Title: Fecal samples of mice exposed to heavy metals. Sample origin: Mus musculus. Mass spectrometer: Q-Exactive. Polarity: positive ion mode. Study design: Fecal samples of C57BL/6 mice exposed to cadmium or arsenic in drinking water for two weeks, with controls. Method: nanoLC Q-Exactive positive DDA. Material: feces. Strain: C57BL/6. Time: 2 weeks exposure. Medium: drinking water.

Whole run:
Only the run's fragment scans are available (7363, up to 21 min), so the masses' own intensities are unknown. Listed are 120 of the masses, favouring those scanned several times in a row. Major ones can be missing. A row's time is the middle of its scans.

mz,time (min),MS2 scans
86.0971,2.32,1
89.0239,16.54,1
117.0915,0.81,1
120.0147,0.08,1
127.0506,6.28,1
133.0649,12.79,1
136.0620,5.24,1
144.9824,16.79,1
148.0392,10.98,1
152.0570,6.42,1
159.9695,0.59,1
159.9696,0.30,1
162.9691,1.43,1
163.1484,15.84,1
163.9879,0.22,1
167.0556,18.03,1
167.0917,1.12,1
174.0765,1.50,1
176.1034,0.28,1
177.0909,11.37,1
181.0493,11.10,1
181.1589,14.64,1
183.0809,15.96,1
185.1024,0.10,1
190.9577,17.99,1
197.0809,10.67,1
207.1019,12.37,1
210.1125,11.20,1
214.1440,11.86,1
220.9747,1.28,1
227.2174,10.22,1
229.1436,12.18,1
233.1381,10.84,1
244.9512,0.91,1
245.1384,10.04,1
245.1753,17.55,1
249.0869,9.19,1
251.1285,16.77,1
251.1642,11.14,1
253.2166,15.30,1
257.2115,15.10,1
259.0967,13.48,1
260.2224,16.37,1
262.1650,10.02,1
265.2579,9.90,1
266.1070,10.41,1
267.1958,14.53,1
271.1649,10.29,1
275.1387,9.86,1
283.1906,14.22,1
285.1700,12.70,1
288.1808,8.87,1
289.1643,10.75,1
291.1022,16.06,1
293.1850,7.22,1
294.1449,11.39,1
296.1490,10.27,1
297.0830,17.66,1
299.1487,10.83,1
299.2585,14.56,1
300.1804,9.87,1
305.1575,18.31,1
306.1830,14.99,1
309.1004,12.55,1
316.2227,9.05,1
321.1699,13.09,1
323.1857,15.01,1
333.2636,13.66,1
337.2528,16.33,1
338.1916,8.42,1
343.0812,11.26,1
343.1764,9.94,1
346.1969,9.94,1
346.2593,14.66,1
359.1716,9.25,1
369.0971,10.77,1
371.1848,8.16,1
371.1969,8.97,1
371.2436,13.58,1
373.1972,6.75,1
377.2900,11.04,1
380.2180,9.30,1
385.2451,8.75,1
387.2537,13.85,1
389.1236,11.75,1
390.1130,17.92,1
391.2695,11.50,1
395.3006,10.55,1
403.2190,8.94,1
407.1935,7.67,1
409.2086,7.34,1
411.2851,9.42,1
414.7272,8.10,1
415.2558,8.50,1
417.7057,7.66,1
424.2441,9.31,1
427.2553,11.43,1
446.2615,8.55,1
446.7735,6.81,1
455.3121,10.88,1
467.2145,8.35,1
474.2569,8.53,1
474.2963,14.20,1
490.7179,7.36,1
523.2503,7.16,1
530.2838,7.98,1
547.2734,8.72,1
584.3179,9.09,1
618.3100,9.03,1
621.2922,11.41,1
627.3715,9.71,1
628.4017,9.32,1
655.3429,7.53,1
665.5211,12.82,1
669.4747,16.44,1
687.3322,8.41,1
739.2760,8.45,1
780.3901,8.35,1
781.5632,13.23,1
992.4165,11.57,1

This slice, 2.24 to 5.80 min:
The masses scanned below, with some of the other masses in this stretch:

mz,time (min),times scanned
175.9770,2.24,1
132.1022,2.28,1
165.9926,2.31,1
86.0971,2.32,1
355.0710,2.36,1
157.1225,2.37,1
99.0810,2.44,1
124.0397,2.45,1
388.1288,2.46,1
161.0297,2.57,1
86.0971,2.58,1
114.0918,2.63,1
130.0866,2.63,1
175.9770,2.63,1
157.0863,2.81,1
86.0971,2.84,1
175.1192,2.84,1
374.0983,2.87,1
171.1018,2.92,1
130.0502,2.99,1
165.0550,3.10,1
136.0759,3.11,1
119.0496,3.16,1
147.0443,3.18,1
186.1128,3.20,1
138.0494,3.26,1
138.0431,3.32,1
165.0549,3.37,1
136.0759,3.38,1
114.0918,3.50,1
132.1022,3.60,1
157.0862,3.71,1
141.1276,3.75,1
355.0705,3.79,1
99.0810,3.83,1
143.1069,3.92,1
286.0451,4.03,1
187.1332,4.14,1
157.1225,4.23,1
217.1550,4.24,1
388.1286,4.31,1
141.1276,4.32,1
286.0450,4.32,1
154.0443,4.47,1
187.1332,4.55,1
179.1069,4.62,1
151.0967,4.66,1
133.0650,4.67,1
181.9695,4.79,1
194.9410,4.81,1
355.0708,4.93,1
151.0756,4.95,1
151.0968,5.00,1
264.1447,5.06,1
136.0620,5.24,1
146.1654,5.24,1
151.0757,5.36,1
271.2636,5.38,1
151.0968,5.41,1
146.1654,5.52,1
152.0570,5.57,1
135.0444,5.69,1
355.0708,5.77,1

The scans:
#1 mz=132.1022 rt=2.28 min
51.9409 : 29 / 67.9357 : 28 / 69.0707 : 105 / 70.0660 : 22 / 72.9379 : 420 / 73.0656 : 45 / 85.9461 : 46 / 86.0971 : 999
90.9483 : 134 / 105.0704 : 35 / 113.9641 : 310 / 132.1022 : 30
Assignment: Likely formula C6H13NO2 ([M+H]+, ion C6H14NO2+).
Structure candidates for C6H13NO2 [M+H]+, most likely first: 25% Leucine, CC(C)CC(N)C(=O)O; 11% Isoleucine, CCC(C)C(N)C(=O)O; 3% Norleucine, CCCCC(N)C(=O)O; 61% not listed
Fragment ions: 69.0707 C5H9+ loss of CH5NO2; 73.0656 C4H9O+ loss of C2H5NO; 86.0971 C5H12N+ loss of CH2O2; 132.1022 C6H14NO2+ precursor

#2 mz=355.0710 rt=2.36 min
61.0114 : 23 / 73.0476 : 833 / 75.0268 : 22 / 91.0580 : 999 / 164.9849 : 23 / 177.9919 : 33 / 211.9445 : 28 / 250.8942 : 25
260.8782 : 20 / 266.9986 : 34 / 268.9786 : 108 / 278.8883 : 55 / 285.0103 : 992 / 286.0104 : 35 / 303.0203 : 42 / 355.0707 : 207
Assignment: Likely siloxane background ion.

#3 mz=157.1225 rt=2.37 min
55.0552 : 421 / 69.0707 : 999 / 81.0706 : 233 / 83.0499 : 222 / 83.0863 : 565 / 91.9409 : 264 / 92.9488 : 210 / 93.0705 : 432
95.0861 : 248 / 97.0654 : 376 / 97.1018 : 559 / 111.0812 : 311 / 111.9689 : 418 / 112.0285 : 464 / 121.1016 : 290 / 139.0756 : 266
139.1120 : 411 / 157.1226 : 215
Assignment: Likely formula C9H16O2 ([M+H]+, ion C9H17O2+).
Structure candidates for C9H16O2 [M+H]+, most likely first: 6% Hept-trans-2-en-1-yl acetate, CCCCC=CCOC(C)=O; 5% hex-2-en-1-yl propanoate, CCCC=CCOC(=O)CC; 5% Delta-nonalactone, CCCCC1CCCC(=O)O1; 3% Allyl hexanoate, C=CCOC(=O)CCCCC; 81% not listed
Fragment ions: 55.0552 C4H7+; 69.0707 C5H9+ loss of C4H8O2; 81.0706 C6H9+ loss of C3H8O2; 83.0499 C5H7O+ loss of C4H10O; 83.0863 C6H11+ loss of C3H6O2; 93.0705 C7H9+; 95.0861 C7H11+ loss of C2H6O2; 97.0654 C6H9O+ loss of C3H8O; 97.1018 C7H13+ loss of C2H4O2; 111.0812 C7H11O+ loss of C2H6O; 121.1016 C9H13+ loss of 2 H2O; 139.1120 C9H15O+ loss of H2O; 157.1226 C9H17O2+ precursor

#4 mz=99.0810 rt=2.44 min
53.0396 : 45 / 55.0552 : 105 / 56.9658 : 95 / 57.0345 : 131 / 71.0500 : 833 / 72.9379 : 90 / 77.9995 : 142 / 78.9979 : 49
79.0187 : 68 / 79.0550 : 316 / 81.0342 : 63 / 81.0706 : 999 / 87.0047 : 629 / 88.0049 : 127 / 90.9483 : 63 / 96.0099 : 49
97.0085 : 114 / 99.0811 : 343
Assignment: Composition C6H11O+; not identified further.
Fragment ions: 53.0396 C4H5+ loss of C2H6O; 55.0552 C4H7+ loss of C2H4O; 57.0345 C3H5O+ loss of C3H6; 71.0500 C4H7O+ loss of C2H4; 81.0706 C6H9+ loss of H2O; 99.0811 C6H11O+ precursor

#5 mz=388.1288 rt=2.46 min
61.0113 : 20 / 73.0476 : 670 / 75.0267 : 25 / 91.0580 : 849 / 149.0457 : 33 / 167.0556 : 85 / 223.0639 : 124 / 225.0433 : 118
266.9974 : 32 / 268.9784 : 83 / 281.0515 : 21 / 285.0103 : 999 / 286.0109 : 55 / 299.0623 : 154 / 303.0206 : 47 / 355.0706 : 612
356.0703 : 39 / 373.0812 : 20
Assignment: Likely siloxane background ion.

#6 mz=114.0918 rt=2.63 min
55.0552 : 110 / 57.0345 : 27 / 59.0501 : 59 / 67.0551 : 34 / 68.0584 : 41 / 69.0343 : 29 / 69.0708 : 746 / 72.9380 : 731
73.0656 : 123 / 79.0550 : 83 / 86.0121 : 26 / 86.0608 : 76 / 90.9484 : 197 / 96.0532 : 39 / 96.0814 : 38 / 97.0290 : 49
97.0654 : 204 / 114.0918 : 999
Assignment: Composition C6H12NO+; not identified further.
Fragment ions: 55.0552 C4H7+ loss of C2H5NO; 59.0501 C3H7O+ loss of C3H5N; 67.0551 C5H7+ loss of CH5NO; 69.0708 C5H9+ loss of CH3NO; 73.0656 C4H9O+ loss of C2H3N; 79.0550 C6H7+ loss of H2O + NH3; 86.0608 C4H8NO+ loss of C2H4; 96.0814 C6H10N+ loss of H2O; 97.0654 C6H9O+ loss of NH3; 114.0918 C6H12NO+ precursor

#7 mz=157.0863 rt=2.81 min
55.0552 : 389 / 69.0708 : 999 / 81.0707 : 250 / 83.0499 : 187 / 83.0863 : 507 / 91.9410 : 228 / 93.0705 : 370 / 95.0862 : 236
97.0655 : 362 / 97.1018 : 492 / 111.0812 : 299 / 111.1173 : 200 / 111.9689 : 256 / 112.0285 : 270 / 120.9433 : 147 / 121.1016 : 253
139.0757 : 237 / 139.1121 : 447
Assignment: Composition C8H13O3+; not identified further.
Fragment ions: 55.0552 C4H7+; 69.0708 C5H9+ loss of C3H4O3; 81.0707 C6H9+ loss of C2H4O3; 83.0499 C5H7O+ loss of C3H6O2; 83.0863 C6H11+ loss of C2H2O3; 93.0705 C7H9+ loss of CH2O2 + H2O; 95.0862 C7H11+ loss of CH2O3; 97.0655 C6H9O+ loss of C2H4O2; 111.0812 C7H11O+ loss of CH2O2; 139.0757 C8H11O2+ loss of H2O

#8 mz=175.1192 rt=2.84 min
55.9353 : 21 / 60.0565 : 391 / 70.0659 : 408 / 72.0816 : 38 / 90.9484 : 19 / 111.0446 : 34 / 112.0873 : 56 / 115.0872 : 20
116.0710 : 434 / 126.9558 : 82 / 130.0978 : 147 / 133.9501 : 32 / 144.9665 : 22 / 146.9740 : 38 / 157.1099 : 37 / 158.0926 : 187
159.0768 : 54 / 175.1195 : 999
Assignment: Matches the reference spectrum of Arginine. Formula C6H14N4O2, ion [M+H]+, structure N=C(N)NCCCC(N)C(=O)O.
Fragment ions: 70.0659 C4H8N+; 72.0816 C4H10N+; 112.0873 C5H10N3+ loss of CH5NO2; 115.0872 C5H11N2O+ loss of CH4N2O; 116.0710 C5H10NO2+ from *CCCC(N)C(=O)O; 130.0978 C5H12N3O+ loss of CH3NO; 157.1099 C6H13N4O+ loss of H2O; 158.0926 C6H12N3O2+ loss of NH3; 175.1195 C6H15N4O2+ precursor

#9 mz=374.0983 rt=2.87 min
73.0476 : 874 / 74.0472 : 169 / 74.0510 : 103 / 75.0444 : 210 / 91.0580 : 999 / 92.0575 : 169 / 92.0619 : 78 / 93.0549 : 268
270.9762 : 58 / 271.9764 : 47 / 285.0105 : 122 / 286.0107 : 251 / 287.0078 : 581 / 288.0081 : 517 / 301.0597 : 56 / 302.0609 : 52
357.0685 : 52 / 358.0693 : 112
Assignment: By mass alone: 93.0549 C3H9O3+, 75.0444 C3H7O2+. No confident formula. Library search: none.

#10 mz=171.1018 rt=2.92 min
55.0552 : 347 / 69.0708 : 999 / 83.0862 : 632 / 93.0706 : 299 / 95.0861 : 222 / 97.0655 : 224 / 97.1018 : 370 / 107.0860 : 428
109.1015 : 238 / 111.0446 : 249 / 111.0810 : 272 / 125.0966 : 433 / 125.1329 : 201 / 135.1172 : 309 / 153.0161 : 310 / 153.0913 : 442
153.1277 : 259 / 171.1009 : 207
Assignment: Composition C9H15O3+; not identified further.
Fragment ions: 55.0552 C4H7+; 69.0708 C5H9+; 83.0862 C6H11+ loss of C3H4O3; 93.0706 C7H9+ loss of C2H6O3; 95.0861 C7H11+ loss of C2H4O3; 97.0655 C6H9O+ loss of C3H6O2; 97.1018 C7H13+ loss of C2H2O3; 107.0860 C8H11+ loss of CH2O2 + H2O; 109.1015 C8H13+ loss of CH2O3; 111.0446 C6H7O2+ loss of C3H8O; 111.0810 C7H11O+ loss of C2H4O2; 125.0966 C8H13O+ loss of CH2O2; 153.0913 C9H13O2+ loss of H2O; 171.1009 C9H15O3+ precursor

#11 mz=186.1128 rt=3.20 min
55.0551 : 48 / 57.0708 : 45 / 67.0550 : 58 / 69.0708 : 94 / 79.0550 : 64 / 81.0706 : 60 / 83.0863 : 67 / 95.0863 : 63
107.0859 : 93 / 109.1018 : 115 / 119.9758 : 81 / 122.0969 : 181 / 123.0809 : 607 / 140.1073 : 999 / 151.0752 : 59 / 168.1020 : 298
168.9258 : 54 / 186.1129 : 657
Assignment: Likely formula C9H15NO3 ([M+H]+, ion C9H16NO3+).
Structure candidates for C9H15NO3 [M+H]+, most likely first: 20% 2-amino-7-oxonon-8-enoic acid, C=CC(=O)CCCCC(N)C(=O)O; 14% tetrahydrotyrosine, NC(CC1C=CC(O)CC1)C(=O)O; 9% 2-amino-3-(2-oxocyclohexyl)propanoic acid, NC(CC1CCCCC1=O)C(=O)O; 57% not listed
Fragment ions: 55.0551 C4H7+; 57.0708 C4H9+; 67.0550 C5H7+; 69.0708 C5H9+; 79.0550 C6H7+; 81.0706 C6H9+; 83.0863 C6H11+; 95.0863 C7H11+ loss of C2H5NO3; 107.0859 C8H11+ loss of CH5NO3; 109.1018 C8H13+ loss of CH3NO3; 122.0969 C8H12N+ loss of CH2O2 + H2O; 123.0809 C8H11O+ loss of CH5NO2; 140.1073 C8H14NO+ loss of CH2O2; 151.0752 C9H11O2+ loss of H2O + NH3; 168.1020 C9H14NO2+ loss of H2O; 186.1129 C9H16NO3+ precursor

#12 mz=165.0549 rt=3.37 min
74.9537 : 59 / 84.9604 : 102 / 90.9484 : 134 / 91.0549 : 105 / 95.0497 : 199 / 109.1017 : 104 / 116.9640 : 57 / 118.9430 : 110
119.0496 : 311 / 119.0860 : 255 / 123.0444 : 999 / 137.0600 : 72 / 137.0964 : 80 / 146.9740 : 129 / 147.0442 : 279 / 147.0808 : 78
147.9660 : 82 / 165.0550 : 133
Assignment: Composition C9H9O3+; not identified further.
Fragment ions: 91.0549 C7H7+ loss of C2H2O3; 95.0497 C6H7O+ loss of C3H2O2; 119.0496 C8H7O+ loss of CH2O2; 123.0444 C7H7O2+ loss of C2H2O; 137.0600 C8H9O2+ loss of CO; 147.0442 C9H7O2+ loss of H2O; 165.0550 C9H9O3+ precursor

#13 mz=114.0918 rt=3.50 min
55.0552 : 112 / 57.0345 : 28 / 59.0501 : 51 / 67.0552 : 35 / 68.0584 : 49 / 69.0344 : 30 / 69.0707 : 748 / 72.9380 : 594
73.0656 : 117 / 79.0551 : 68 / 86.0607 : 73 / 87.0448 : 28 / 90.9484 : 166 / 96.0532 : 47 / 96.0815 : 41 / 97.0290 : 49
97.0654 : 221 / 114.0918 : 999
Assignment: Composition C6H12NO+; not identified further.
Fragment ions: 55.0552 C4H7+ loss of C2H5NO; 59.0501 C3H7O+ loss of C3H5N; 67.0552 C5H7+ loss of CH5NO; 69.0344 C4H5O+ loss of C2H7N; 69.0707 C5H9+ loss of CH3NO; 73.0656 C4H9O+ loss of C2H3N; 79.0551 C6H7+ loss of H2O + NH3; 86.0607 C4H8NO+ loss of C2H4; 96.0815 C6H10N+ loss of H2O; 97.0654 C6H9O+ loss of NH3; 114.0918 C6H12NO+ precursor

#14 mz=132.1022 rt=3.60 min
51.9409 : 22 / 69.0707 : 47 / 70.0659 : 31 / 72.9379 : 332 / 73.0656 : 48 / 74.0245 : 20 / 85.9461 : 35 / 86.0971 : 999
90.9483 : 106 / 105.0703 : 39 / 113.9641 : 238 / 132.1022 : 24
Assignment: Likely formula C6H13NO2 ([M+H]+, ion C6H14NO2+).
Structure candidates for C6H13NO2 [M+H]+, most likely first: 25% Leucine, CC(C)CC(N)C(=O)O; 11% Isoleucine, CCC(C)C(N)C(=O)O; 3% Norleucine, CCCCC(N)C(=O)O; 61% not listed
Fragment ions: 69.0707 C5H9+ loss of CH5NO2; 73.0656 C4H9O+ loss of C2H5NO; 86.0971 C5H12N+ loss of CH2O2; 132.1022 C6H14NO2+ precursor

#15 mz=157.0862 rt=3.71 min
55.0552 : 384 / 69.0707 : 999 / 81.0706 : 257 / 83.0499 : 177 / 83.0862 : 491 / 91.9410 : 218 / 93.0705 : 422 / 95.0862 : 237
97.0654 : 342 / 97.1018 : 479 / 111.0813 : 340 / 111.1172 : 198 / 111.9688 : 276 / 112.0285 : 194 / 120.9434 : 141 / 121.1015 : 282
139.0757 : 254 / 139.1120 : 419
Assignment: Composition C8H13O3+; not identified further.
Fragment ions: 55.0552 C4H7+; 69.0707 C5H9+ loss of C3H4O3; 81.0706 C6H9+ loss of C2H4O3; 83.0499 C5H7O+ loss of C3H6O2; 83.0862 C6H11+ loss of C2H2O3; 93.0705 C7H9+ loss of CH2O2 + H2O; 95.0862 C7H11+ loss of CH2O3; 97.0654 C6H9O+ loss of C2H4O2; 111.0813 C7H11O+ loss of CH2O2; 139.0757 C8H11O2+ loss of H2O

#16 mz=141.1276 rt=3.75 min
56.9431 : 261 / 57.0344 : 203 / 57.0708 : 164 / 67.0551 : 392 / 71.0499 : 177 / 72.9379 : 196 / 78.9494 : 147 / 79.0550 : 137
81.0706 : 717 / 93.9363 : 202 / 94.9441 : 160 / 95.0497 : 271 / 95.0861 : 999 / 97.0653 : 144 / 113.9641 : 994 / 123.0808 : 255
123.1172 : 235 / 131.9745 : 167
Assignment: Likely formula C9H16O ([M+H]+, ion C9H17O+).
Fragment ions: 57.0344 C3H5O+ loss of C6H12; 57.0708 C4H9+ loss of C5H8O; 67.0551 C5H7+ loss of C4H10O; 71.0499 C4H7O+ loss of C5H10; 79.0550 C6H7+; 81.0706 C6H9+ loss of C3H8O; 95.0861 C7H11+ loss of C2H6O; 97.0653 C6H9O+ loss of C3H8; 123.1172 C9H15+ loss of H2O

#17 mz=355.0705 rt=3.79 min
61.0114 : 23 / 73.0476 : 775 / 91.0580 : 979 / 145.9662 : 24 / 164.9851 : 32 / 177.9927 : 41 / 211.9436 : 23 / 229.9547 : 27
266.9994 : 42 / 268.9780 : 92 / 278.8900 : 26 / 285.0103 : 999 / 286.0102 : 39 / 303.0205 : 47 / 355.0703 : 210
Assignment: Likely siloxane background ion.

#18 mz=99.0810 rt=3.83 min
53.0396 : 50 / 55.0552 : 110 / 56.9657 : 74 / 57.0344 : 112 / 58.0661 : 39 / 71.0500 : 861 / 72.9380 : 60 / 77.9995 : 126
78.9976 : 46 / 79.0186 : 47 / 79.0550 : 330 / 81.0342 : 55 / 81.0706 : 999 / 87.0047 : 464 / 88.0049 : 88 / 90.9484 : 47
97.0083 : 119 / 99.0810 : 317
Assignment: Composition C6H11O+; not identified further.
Fragment ions: 53.0396 C4H5+ loss of C2H6O; 55.0552 C4H7+ loss of C2H4O; 57.0344 C3H5O+ loss of C3H6; 71.0500 C4H7O+ loss of C2H4; 81.0706 C6H9+ loss of H2O; 99.0810 C6H11O+ precursor

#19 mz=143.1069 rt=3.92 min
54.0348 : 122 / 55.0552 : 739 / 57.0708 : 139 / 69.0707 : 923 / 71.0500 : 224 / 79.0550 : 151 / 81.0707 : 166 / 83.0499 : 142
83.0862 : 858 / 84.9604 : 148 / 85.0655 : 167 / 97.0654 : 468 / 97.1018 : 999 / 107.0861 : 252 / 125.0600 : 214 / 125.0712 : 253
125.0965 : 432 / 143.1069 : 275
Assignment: Likely formula C8H14O2 ([M+H]+, ion C8H15O2+).
Fragment ions: 55.0552 C4H7+ loss of C4H8O2; 57.0708 C4H9+ loss of C4H6O2; 69.0707 C5H9+ loss of C3H6O2; 71.0500 C4H7O+ loss of C4H8O; 79.0550 C6H7+; 81.0707 C6H9+ loss of C2H6O2; 83.0499 C5H7O+ loss of C3H8O; 83.0862 C6H11+ loss of C2H4O2; 85.0655 C5H9O+ loss of C3H6O; 97.0654 C6H9O+ loss of C2H6O; 97.1018 C7H13+ loss of CH2O2; 107.0861 C8H11+ loss of 2 H2O; 125.0965 C8H13O+ loss of H2O; 143.1069 C8H15O2+ precursor

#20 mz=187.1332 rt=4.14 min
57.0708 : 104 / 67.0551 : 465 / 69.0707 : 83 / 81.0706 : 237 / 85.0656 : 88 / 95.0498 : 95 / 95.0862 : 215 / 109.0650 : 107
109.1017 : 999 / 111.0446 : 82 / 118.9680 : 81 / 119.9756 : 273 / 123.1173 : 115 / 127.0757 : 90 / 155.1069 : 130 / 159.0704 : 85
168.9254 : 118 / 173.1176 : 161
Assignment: Likely formula C10H18O3 ([M+H]+, ion C10H19O3+).
Fragment ions: 57.0708 C4H9+; 67.0551 C5H7+; 69.0707 C5H9+; 81.0706 C6H9+; 85.0656 C5H9O+; 95.0498 C6H7O+; 95.0862 C7H11+ loss of C3H8O3; 109.0650 C7H9O+; 109.1017 C8H13+ loss of C2H6O3; 123.1173 C9H15+ loss of CH2O2 + H2O; 127.0757 C7H11O2+ loss of C3H8O; 155.1069 C9H15O2+ loss of CH4O; 173.1176 C9H17O3+ loss of CH2

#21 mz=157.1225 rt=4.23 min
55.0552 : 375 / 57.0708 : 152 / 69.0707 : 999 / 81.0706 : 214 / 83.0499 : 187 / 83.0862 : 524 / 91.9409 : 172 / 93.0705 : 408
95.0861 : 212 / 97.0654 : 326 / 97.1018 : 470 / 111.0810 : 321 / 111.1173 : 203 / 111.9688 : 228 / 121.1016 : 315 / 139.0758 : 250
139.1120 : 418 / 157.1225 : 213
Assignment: Likely formula C9H16O2 ([M+H]+, ion C9H17O2+).
Structure candidates for C9H16O2 [M+H]+, most likely first: 6% Hept-trans-2-en-1-yl acetate, CCCCC=CCOC(C)=O; 5% hex-2-en-1-yl propanoate, CCCC=CCOC(=O)CC; 5% Delta-nonalactone, CCCCC1CCCC(=O)O1; 3% Allyl hexanoate, C=CCOC(=O)CCCCC; 81% not listed
Fragment ions: 55.0552 C4H7+; 57.0708 C4H9+; 69.0707 C5H9+ loss of C4H8O2; 81.0706 C6H9+ loss of C3H8O2; 83.0499 C5H7O+ loss of C4H10O; 83.0862 C6H11+ loss of C3H6O2; 93.0705 C7H9+; 95.0861 C7H11+ loss of C2H6O2; 97.0654 C6H9O+ loss of C3H8O; 97.1018 C7H13+ loss of C2H4O2; 111.0810 C7H11O+ loss of C2H6O; 111.1173 C8H15+ loss of CH2O2; 121.1016 C9H13+ loss of 2 H2O; 139.1120 C9H15O+ loss of H2O; 157.1225 C9H17O2+ precursor

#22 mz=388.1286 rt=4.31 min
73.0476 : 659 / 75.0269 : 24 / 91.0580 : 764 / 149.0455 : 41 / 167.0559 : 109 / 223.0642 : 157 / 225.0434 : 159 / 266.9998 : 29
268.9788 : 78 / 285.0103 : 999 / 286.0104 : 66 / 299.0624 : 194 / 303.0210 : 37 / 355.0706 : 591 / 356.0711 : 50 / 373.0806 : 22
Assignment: Likely siloxane background ion.

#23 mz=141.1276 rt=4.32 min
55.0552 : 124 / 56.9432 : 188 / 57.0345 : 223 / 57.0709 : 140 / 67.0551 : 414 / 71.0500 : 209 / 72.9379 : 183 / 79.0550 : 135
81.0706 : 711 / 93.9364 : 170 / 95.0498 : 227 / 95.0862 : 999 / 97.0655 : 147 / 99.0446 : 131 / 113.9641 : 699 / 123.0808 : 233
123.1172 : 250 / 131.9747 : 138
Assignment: Likely formula C9H16O ([M+H]+, ion C9H17O+).
Fragment ions: 55.0552 C4H7+ loss of C5H10O; 57.0345 C3H5O+ loss of C6H12; 57.0709 C4H9+ loss of C5H8O; 67.0551 C5H7+ loss of C4H10O; 71.0500 C4H7O+ loss of C5H10; 79.0550 C6H7+; 81.0706 C6H9+ loss of C3H8O; 95.0862 C7H11+ loss of C2H6O; 97.0655 C6H9O+ loss of C3H8; 123.1172 C9H15+ loss of H2O

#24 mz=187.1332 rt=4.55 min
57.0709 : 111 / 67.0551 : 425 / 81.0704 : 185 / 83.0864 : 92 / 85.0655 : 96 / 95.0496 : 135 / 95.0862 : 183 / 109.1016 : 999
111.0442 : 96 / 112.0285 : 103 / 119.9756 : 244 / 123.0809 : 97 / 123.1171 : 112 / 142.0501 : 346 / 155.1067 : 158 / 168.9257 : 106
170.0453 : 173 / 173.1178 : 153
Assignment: Likely formula C10H18O3 ([M+H]+, ion C10H19O3+).
Fragment ions: 57.0709 C4H9+; 67.0551 C5H7+; 81.0704 C6H9+; 83.0864 C6H11+; 85.0655 C5H9O+; 95.0496 C6H7O+; 95.0862 C7H11+ loss of C3H8O3; 109.1016 C8H13+ loss of C2H6O3; 123.0809 C8H11O+; 123.1171 C9H15+ loss of CH2O2 + H2O; 155.1067 C9H15O2+ loss of CH4O; 173.1178 C9H17O3+ loss of CH2

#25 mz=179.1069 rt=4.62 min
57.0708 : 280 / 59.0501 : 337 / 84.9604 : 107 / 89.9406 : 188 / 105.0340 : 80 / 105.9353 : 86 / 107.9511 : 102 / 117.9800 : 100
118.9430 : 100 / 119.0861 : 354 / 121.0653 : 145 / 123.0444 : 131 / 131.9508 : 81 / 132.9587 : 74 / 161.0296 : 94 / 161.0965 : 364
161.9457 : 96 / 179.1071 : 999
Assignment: Likely formula C11H14O2 ([M+H]+, ion C11H15O2+).
Structure candidates for C11H14O2 [M+H]+, most likely first: 10% 4-tert-Butylbenzoic acid, CC(C)(C)c1ccc(C(=O)O)cc1; 3% 1-[4-(2-hydroxypropan-2-yl)phenyl]ethanone, CC(=O)c1ccc(C(C)(C)O)cc1; 3% 2-tert-butylbenzoic acid, CC(C)(C)c1ccccc1C(=O)O; 84% not listed
Fragment ions: 57.0708 C4H9+; 59.0501 C3H7O+; 105.0340 C7H5O+ loss of C4H10O; 119.0861 C9H11+ loss of C2H4O2; 121.0653 C8H9O+ loss of C3H6O; 123.0444 C7H7O2+ loss of C4H8; 161.0965 C11H13O+ loss of H2O; 179.1071 C11H15O2+ precursor

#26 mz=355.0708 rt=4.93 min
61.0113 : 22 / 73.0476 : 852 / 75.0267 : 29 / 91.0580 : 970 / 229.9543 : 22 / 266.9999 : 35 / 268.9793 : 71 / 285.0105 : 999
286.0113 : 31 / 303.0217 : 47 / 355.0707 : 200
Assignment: Likely siloxane background ion.

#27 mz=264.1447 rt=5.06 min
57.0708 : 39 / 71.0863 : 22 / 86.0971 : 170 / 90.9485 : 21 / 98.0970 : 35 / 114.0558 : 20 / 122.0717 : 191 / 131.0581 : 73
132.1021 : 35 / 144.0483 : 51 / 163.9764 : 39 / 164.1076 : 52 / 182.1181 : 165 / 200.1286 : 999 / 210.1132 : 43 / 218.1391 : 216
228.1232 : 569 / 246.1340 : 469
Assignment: Likely formula C11H21NO6 ([M+H]+, ion C11H22NO6+).
Structure candidates for C11H21NO6 [M+H]+, most likely first: 11% CC(C)CC(NCC(=O)C(O)C(O)CO)C(=O)O; 6% CC(C)CC(NCC1(O)OCC(O)C1O)C(=O)O (in silico); 83% not listed
Fragment ions: 86.0971 C5H12N+; 164.1076 C10H14NO+; 182.1181 C10H16NO2+; 200.1286 C10H18NO3+ loss of CH2O2 + H2O; 210.1132 C11H16NO3+ loss of 3 H2O; 218.1391 C10H20NO4+ loss of CH2O2; 228.1232 C11H18NO4+ loss of 2 H2O; 246.1340 C11H20NO5+ loss of H2O

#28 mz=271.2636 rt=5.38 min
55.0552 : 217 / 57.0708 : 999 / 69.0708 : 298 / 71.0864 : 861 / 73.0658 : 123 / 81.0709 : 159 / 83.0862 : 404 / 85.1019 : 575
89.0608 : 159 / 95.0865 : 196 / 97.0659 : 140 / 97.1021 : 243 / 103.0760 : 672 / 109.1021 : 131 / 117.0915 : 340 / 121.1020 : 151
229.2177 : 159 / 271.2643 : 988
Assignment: Likely formula C17H34O2 ([M+H]+, ion C17H35O2+).
Structure candidates for C17H34O2 [M+H]+, most likely first: 38% Methyl hexadecanoate, CCCCCCCCCCCCCCCC(=O)OC; 62% not listed
Fragment ions: 55.0552 C4H7+; 57.0708 C4H9+; 69.0708 C5H9+; 71.0864 C5H11+; 73.0658 C4H9O+; 81.0709 C6H9+; 83.0862 C6H11+; 85.1019 C6H13+; 95.0865 C7H11+; 97.0659 C6H9O+; 97.1021 C7H13+; 103.0760 C5H11O2+; 109.1021 C8H13+; 117.0915 C6H13O2+; 121.1020 C9H13+; 229.2177 C14H29O2+ loss of C3H6; 271.2643 C17H35O2+ precursor

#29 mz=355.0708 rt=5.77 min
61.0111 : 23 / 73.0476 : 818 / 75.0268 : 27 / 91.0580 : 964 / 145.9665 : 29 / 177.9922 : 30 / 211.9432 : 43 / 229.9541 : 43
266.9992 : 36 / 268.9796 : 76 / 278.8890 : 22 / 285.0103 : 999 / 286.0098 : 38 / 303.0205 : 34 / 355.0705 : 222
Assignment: Likely siloxane background ion.

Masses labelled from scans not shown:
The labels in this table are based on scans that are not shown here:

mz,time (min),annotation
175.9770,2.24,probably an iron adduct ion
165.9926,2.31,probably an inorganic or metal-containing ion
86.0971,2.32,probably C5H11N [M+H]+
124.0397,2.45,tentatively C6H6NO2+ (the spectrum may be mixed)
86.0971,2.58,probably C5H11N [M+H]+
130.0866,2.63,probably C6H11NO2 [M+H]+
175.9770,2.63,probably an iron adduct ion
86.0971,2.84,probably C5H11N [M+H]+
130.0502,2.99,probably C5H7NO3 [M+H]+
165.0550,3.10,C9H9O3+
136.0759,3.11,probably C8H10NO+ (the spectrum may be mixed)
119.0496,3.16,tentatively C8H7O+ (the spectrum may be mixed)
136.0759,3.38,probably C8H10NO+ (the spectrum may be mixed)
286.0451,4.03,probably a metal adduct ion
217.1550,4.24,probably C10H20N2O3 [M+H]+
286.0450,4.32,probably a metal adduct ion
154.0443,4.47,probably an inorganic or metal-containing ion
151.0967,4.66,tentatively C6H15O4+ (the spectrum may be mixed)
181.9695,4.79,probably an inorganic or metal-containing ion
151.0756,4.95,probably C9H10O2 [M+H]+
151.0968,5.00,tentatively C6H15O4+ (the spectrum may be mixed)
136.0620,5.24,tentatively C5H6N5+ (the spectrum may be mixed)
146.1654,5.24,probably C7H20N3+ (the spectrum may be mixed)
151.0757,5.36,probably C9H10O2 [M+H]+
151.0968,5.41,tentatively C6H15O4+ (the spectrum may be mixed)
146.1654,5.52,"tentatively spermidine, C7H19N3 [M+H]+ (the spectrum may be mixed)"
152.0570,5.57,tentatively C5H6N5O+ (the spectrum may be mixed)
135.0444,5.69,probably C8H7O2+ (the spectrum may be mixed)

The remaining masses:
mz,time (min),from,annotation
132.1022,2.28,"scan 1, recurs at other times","probably C6H13NO2 [M+H]+ (perhaps background, or a peak's tail)"
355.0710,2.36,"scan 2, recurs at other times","probably a siloxane background ion (perhaps background, or a peak's tail)"
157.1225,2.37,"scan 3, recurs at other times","probably C9H16O2 [M+H]+ (perhaps background, or a peak's tail)"
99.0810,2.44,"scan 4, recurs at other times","C6H11O+ (perhaps background, or a peak's tail)"
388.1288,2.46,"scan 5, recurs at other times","probably a siloxane background ion (perhaps background, or a peak's tail)"
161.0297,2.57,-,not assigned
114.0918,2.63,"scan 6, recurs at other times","C6H12NO+ (perhaps background, or a peak's tail)"
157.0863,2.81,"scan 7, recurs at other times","C8H13O3+ (perhaps background, or a peak's tail)"
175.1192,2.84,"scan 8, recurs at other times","putatively Arginine, C6H14N4O2 [M+H]+ (perhaps background, or a peak's tail)"
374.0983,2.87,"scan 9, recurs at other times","not assigned (perhaps background, or a peak's tail)"
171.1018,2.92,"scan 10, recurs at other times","C9H15O3+ (perhaps background, or a peak's tail)"
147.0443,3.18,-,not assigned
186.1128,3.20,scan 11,probably C9H15NO3 [M+H]+
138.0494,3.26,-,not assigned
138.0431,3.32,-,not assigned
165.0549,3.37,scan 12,C9H9O3+
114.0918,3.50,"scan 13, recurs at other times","C6H12NO+ (perhaps background, or a peak's tail)"
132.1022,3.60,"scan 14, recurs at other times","probably C6H13NO2 [M+H]+ (perhaps background, or a peak's tail)"
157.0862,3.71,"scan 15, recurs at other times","C8H13O3+ (perhaps background, or a peak's tail)"
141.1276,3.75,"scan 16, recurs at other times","probably C9H16O [M+H]+ (perhaps background, or a peak's tail)"
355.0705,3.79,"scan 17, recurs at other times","probably a siloxane background ion (perhaps background, or a peak's tail)"
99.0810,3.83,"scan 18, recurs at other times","C6H11O+ (perhaps background, or a peak's tail)"
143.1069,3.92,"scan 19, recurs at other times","probably C8H14O2 [M+H]+ (perhaps background, or a peak's tail)"
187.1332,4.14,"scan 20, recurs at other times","probably C10H18O3 [M+H]+ (perhaps background, or a peak's tail)"
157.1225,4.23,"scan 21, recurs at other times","probably C9H16O2 [M+H]+ (perhaps background, or a peak's tail)"
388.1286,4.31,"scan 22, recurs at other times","probably a siloxane background ion (perhaps background, or a peak's tail)"
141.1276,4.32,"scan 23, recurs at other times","probably C9H16O [M+H]+ (perhaps background, or a peak's tail)"
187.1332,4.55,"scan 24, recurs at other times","probably C10H18O3 [M+H]+ (perhaps background, or a peak's tail)"
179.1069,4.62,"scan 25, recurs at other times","probably C11H14O2 [M+H]+ (perhaps background, or a peak's tail)"
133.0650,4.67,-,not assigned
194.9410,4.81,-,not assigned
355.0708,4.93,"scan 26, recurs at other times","probably a siloxane background ion (perhaps background, or a peak's tail)"
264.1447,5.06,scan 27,probably C11H21NO6 [M+H]+
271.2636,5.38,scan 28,probably C17H34O2 [M+H]+
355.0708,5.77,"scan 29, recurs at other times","probably a siloxane background ion (perhaps background, or a peak's tail)"